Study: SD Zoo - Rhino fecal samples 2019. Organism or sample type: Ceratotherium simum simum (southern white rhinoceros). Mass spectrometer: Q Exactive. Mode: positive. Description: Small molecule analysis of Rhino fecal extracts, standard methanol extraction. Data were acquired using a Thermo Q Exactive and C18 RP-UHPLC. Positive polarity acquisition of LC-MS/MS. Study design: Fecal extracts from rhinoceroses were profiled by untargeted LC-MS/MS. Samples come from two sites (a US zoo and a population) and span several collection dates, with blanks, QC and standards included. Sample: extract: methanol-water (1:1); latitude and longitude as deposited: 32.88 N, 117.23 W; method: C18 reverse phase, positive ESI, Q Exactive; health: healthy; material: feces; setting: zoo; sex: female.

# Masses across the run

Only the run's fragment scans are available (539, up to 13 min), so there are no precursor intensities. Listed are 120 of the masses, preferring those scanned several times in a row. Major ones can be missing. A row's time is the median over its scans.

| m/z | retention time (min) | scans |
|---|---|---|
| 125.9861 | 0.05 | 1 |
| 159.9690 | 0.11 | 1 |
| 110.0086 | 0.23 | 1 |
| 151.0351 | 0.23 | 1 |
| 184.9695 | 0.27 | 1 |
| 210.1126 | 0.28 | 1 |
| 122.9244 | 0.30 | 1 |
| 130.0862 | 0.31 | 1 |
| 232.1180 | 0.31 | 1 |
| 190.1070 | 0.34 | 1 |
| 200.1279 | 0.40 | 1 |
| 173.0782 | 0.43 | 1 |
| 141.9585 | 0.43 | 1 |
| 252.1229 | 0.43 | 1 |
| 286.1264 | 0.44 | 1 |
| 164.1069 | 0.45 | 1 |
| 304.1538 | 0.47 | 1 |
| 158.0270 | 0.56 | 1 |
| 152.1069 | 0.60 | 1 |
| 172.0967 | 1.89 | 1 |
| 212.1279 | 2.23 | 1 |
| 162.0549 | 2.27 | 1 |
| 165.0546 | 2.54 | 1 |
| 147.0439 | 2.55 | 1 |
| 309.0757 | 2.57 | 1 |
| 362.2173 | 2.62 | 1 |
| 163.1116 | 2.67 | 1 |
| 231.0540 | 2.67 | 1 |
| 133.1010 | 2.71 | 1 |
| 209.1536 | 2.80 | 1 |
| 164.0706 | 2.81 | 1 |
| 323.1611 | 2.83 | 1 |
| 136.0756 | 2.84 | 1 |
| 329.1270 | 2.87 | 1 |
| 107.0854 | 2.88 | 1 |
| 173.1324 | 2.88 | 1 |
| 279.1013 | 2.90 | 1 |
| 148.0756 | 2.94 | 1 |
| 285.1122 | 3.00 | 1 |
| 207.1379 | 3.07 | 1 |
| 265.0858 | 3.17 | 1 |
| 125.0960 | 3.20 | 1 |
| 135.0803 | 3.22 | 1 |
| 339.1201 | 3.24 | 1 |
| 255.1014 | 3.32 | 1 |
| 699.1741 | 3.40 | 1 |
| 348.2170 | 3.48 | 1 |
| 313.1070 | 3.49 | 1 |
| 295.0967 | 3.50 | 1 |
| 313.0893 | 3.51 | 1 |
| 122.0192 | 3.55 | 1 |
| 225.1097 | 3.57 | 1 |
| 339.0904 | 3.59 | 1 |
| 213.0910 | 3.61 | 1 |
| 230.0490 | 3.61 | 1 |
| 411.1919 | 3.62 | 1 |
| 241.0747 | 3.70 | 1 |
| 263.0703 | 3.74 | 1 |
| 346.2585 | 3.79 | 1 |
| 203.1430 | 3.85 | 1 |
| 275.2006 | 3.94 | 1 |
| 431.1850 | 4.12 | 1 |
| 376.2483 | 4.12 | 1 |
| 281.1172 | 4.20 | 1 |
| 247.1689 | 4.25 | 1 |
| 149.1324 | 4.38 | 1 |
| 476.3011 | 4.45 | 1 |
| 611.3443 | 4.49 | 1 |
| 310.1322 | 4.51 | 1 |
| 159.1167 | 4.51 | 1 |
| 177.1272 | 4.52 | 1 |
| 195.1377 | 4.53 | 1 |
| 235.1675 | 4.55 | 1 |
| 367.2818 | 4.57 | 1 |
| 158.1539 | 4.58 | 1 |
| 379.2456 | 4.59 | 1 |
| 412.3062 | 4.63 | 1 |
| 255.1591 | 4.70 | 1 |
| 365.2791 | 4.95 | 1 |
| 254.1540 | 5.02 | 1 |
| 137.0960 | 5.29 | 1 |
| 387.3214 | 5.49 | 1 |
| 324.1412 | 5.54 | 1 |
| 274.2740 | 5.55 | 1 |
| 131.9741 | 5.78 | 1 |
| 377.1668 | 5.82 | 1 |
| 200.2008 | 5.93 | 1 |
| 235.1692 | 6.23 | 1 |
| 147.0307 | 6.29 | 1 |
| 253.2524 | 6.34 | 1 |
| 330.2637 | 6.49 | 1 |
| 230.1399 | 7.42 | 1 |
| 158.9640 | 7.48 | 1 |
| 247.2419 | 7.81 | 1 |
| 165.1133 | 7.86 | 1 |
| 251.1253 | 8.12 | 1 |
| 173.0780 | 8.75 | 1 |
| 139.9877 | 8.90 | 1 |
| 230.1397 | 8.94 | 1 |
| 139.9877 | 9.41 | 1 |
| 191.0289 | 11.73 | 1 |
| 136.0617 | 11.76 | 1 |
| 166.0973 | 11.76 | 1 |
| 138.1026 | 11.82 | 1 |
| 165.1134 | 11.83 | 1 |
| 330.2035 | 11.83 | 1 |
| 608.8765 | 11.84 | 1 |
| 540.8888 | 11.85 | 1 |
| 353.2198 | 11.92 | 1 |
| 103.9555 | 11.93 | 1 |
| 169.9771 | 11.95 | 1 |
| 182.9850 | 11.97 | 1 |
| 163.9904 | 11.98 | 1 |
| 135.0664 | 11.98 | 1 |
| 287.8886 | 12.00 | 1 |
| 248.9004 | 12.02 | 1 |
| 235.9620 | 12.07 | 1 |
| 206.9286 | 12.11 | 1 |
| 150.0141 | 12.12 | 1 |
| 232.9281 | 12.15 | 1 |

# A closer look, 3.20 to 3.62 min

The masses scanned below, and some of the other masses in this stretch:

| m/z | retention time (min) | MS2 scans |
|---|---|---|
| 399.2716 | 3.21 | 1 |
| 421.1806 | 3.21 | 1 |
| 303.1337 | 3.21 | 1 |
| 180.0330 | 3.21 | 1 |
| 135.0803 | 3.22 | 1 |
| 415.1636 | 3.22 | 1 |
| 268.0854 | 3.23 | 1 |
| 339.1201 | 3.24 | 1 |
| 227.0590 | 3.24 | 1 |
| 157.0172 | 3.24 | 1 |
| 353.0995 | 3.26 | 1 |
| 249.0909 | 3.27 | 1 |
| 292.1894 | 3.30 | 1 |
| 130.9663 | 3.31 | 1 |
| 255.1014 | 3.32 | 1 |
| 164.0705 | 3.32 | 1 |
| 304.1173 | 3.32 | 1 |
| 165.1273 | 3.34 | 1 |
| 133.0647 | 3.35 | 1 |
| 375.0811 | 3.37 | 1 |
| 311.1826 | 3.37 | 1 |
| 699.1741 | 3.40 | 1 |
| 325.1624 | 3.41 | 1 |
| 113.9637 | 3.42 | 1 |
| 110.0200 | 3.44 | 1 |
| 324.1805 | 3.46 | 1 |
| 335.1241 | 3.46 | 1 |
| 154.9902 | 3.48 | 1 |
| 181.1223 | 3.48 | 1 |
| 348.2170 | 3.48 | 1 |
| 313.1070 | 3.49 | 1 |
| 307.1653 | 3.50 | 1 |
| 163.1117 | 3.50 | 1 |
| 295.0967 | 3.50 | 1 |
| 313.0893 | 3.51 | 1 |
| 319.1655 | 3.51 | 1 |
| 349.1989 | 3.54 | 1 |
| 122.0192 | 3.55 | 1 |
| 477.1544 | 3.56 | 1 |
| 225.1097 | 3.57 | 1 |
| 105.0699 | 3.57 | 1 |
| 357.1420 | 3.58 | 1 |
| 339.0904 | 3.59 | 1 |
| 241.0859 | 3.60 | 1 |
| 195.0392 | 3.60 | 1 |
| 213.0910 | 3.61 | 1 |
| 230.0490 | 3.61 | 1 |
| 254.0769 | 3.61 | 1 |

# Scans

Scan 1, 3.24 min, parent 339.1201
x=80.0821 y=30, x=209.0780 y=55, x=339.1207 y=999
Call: Tentative composition C18H20NaO5+. A better scan would help confirm this. Confidence 0.80.
Fragment ions: 209.0780 C9H14NaO4+; 339.1207 C18H20NaO5+ precursor

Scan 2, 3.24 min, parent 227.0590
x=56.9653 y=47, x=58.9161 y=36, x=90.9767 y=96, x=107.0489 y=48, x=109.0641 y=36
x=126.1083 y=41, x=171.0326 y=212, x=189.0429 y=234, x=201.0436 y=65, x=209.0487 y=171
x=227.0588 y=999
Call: Reads as metal adduct ion. A better scan would help confirm this. Confidence 0.95.

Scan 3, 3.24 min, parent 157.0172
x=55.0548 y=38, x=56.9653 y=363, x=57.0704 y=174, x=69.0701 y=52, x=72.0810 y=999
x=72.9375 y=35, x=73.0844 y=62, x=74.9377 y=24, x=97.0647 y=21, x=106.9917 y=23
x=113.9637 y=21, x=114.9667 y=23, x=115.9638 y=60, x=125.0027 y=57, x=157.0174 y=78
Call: Reads as inorganic or metal-containing ion. A better scan would help confirm this. Confidence 0.78.

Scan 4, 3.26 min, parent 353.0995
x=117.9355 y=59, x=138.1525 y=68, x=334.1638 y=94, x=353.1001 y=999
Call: Ion formula C18H18NaO6+; adduct and structure open. This ion alone may not settle the call.

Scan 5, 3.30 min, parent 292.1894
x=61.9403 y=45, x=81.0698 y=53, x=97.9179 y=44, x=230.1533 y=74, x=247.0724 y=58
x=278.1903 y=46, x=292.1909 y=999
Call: Tentative composition C17H26NO3+. Possibly formed in the source.

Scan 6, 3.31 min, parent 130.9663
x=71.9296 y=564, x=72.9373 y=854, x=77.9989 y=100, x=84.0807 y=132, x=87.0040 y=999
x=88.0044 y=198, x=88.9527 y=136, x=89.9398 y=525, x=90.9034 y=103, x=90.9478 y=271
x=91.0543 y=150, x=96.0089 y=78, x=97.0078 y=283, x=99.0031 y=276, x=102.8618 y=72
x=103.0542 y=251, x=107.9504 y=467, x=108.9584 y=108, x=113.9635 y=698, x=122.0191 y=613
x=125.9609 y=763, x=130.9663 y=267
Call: Likely iron adduct ion: FeC2H5NO2+. Confidence 0.97.

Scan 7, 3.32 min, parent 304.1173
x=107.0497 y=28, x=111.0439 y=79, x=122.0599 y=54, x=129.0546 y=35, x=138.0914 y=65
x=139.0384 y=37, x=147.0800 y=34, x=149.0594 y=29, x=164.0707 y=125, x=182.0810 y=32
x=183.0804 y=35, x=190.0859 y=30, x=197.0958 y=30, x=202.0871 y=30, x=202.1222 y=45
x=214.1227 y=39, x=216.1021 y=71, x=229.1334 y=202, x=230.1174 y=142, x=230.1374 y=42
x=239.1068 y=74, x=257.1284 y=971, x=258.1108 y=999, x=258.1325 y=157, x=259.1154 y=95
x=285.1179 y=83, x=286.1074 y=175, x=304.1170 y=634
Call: Losses from the precursor: H2O to 286.1074, CH2O2 to 258.1108, C2H2O3 to 230.1174. Small ions: 138.0914 C8H12NO+, 122.0599 C7H8NO+, 111.0439 C6H7O2+.

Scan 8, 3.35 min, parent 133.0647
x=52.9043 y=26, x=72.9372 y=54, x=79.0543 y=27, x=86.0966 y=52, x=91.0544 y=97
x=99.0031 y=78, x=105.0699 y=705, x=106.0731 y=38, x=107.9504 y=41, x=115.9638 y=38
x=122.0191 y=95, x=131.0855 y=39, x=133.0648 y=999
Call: Ion formula C9H9O+; adduct and structure open. A better scan would help confirm this. Confidence 0.98.
Fragment ions: 91.0544 C7H7+ loss of C2H2O; 105.0699 C8H9+ loss of CO; 133.0648 C9H9O+ precursor

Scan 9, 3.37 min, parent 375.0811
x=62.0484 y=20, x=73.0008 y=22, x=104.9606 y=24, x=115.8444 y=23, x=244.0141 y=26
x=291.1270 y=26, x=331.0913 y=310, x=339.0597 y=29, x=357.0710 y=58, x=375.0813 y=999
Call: Losses from the precursor: H2O to 357.0710, CO2 to 331.0913.

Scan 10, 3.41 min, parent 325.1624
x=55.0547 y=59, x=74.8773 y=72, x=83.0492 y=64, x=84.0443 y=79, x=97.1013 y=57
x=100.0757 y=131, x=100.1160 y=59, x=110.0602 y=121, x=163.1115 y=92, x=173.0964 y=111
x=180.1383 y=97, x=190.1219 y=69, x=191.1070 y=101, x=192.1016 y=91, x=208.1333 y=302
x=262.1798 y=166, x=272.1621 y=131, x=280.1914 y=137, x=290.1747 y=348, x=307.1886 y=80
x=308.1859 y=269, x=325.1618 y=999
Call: Tentative composition C15H26NaO6+. A better scan would help confirm this.

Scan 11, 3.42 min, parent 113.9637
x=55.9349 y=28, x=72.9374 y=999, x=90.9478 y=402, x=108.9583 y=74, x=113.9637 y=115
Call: Likely iron adduct ion: FeC2H4NO+. Confidence 0.97.

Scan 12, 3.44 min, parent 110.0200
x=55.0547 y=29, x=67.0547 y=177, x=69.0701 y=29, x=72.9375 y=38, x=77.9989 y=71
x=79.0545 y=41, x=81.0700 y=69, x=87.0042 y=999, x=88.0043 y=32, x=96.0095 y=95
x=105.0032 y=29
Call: Unassigned.

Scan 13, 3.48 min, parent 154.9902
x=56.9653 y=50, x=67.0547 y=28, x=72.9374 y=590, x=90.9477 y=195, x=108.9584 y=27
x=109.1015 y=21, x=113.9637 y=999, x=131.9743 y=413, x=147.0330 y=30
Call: Reads as inorganic or metal-containing ion. Confidence 0.80.

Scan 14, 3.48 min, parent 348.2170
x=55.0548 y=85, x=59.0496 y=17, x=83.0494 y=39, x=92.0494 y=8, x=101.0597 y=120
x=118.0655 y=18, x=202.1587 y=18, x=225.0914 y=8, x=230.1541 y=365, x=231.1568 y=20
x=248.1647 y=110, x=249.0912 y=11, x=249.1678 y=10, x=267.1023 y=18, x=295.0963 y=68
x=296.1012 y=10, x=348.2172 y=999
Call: Tentative composition C20H30NO4+. Confidence 0.89.
Fragment ions: 55.0548 C4H7+; 59.0496 C3H7O+; 83.0494 C5H7O+; 101.0597 C5H9O2+; 118.0655 C8H8N+; 202.1587 C14H20N+; 230.1541 C15H20NO+; 248.1647 C15H22NO2+; 348.2172 C20H30NO4+ precursor
Structure candidates for C20H30NO4 [M]+, most likely first: O=C(O)CCCCCCCC=Cc1cccc[n+]1CCCCC(=O)O (in silico), p=13%; O=C(O)CCCCCCCC=Cc1ccc[n+](CCCCC(=O)O)c1 (in silico), p=4%; other, p=83%

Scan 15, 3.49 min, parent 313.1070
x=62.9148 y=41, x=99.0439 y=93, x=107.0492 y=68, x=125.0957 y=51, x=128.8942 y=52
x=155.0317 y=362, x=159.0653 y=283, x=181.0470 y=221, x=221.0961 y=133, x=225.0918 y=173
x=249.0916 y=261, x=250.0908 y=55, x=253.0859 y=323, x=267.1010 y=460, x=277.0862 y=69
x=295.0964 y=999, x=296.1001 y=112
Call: Likely formula C18H16O5 ([M+H]+, ion C18H17O5+). Confidence 0.86.
Fragment ions: 99.0439 C5H7O2+; 107.0492 C7H7O+; 159.0653 C7H11O4+; 221.0961 C16H13O+ loss of C2H4O4; 225.0918 C15H13O2+ loss of C3H4O3; 249.0916 C17H13O2+ loss of CH2O2 + H2O; 253.0859 C16H13O3+ loss of C2H4O2; 267.1010 C17H15O3+ loss of CH2O2; 277.0862 C18H13O3+ loss of 2 H2O; 295.0964 C18H15O4+ loss of H2O

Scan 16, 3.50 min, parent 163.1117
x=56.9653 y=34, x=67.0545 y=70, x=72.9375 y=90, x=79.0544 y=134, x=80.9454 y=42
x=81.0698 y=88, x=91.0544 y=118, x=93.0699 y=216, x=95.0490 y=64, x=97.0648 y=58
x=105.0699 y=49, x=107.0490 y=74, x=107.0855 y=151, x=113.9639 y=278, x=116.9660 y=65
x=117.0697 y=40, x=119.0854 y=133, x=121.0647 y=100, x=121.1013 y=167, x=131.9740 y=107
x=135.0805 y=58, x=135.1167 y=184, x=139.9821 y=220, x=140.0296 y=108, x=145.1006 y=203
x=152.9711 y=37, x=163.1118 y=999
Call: Ion formula C11H15O+; adduct and structure open. Confidence 1.00.
Fragment ions: 67.0545 C5H7+ loss of C6H8O; 79.0544 C6H7+ loss of C5H8O; 81.0698 C6H9+ loss of C5H6O; 91.0544 C7H7+ loss of C4H8O; 93.0699 C7H9+ loss of C4H6O; 95.0490 C6H7O+ loss of C5H8; 97.0648 C6H9O+ loss of C5H6; 105.0699 C8H9+ loss of C3H6O; 107.0490 C7H7O+ loss of C4H8; 107.0855 C8H11+ loss of C3H4O; 117.0697 C9H9+ loss of C2H6O; 119.0854 C9H11+ loss of C2H4O; 121.0647 C8H9O+ loss of C3H6; 121.1013 C9H13+ loss of C2H2O; 135.0805 C9H11O+ loss of C2H4; 135.1167 C10H15+ loss of CO; 145.1006 C11H13+ loss of H2O; 163.1118 C11H15O+ precursor

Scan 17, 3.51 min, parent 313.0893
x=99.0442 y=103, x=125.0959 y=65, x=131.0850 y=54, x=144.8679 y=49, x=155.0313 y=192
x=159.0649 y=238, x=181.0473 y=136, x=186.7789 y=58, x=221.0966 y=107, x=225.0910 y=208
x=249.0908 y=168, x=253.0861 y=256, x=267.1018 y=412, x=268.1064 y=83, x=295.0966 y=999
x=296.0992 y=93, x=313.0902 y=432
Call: Likely formula C12H18O8 ([M+Na]+, ion C12H18NaO8+). Some main peaks are unassigned, so the spectrum may be mixed.

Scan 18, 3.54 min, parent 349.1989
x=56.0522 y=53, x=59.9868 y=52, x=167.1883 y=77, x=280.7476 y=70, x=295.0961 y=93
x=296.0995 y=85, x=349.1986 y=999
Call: Tentative composition C18H30NaO5+. This ion alone may not settle the call.

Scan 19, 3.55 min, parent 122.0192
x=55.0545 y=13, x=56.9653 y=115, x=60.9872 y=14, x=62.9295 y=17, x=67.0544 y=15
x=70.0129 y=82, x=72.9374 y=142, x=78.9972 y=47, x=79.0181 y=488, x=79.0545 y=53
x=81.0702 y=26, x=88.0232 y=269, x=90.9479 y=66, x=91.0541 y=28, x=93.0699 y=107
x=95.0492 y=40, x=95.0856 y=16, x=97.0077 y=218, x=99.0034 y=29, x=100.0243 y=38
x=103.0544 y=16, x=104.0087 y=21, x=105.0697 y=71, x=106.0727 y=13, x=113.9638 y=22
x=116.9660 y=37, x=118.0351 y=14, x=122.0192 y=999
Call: Unassigned.

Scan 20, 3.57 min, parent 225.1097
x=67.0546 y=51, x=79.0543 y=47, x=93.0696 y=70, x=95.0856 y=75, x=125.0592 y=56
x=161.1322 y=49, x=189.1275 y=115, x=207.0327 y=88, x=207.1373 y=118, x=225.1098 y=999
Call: Tentative composition C10H18NaO4+. A better scan would help confirm this.

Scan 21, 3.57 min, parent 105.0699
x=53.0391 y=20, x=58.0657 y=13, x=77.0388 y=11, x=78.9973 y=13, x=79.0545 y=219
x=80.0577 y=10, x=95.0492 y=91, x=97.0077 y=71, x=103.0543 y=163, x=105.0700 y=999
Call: Ion formula C8H9+; adduct and structure open.

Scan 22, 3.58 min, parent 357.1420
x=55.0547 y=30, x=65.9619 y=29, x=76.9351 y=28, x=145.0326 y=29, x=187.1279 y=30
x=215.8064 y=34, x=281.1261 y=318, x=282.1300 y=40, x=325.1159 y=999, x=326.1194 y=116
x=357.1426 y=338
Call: Likely formula C17H22N2O5 ([M+Na]+, ion C17H22N2NaO5+). Confidence 0.80. Likely class: Carboxylic acids and derivatives.
Fragment ions: 281.1261 C15H18N2NaO2+ loss of C2H4O3; 325.1159 C16H18N2NaO4+ loss of CH4O; 357.1426 C17H22N2NaO5+ precursor

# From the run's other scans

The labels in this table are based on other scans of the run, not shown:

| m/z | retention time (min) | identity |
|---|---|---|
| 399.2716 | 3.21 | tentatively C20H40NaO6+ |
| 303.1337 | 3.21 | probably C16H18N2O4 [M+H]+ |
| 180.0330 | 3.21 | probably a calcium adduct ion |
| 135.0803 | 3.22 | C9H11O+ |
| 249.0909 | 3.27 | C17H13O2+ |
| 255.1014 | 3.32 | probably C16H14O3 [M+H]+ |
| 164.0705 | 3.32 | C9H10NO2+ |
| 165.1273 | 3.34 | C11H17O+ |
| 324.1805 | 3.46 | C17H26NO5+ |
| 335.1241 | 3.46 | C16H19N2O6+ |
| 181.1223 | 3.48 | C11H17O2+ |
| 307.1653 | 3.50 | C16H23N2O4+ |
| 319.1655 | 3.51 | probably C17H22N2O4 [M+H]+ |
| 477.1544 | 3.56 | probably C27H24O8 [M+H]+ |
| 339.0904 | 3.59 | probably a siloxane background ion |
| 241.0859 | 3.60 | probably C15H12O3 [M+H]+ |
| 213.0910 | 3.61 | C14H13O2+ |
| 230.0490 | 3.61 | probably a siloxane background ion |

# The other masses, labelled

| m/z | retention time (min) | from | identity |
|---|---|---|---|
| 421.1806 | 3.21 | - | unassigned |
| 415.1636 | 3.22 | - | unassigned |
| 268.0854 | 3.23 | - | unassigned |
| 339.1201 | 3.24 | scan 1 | tentatively C18H20NaO5+ |
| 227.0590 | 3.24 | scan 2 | probably a metal adduct ion |
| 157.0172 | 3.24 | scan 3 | probably an inorganic or metal-containing ion |
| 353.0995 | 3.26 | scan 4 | probably C18H18NaO6+ |
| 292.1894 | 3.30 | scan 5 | tentatively C17H26NO3+ |
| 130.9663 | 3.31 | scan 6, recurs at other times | probably an iron adduct ion (perhaps background, or a peak's tail) |
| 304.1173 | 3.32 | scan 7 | unassigned |
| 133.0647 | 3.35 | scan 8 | probably C9H9O+ |
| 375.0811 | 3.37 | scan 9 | unassigned |
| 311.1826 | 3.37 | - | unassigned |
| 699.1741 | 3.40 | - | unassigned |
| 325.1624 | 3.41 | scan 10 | tentatively C15H26NaO6+ |
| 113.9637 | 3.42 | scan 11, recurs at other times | probably an iron adduct ion (perhaps background, or a peak's tail) |
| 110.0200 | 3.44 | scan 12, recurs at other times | unassigned (perhaps background, or a peak's tail) |
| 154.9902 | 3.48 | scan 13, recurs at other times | probably an inorganic or metal-containing ion (perhaps background, or a peak's tail) |
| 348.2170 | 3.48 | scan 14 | tentatively C20H30NO4+ |
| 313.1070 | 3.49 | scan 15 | probably C18H16O5 [M+H]+ |
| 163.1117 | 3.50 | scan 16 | C11H15O+ |
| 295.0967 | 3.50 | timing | probably [M+H-H2O]+ of the molecule that gives 313.1070 (C18H16O5) |
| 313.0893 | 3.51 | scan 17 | probably C12H18O8 [M+Na]+ (the spectrum may be mixed) |
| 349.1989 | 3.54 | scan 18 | tentatively C18H30NaO5+ |
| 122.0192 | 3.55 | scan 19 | unassigned |
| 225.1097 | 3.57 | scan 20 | tentatively C10H18NaO4+ |
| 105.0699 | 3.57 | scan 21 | probably C8H9+ |
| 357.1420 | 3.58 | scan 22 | probably C17H22N2O5 [M+Na]+ |
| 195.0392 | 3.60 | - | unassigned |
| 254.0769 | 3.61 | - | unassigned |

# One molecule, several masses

- At 3.49 min, 2 masses probably come from one molecule, C18H16O5: 313.1070 [M+H]+ and 295.0967 [M+H-H2O]+.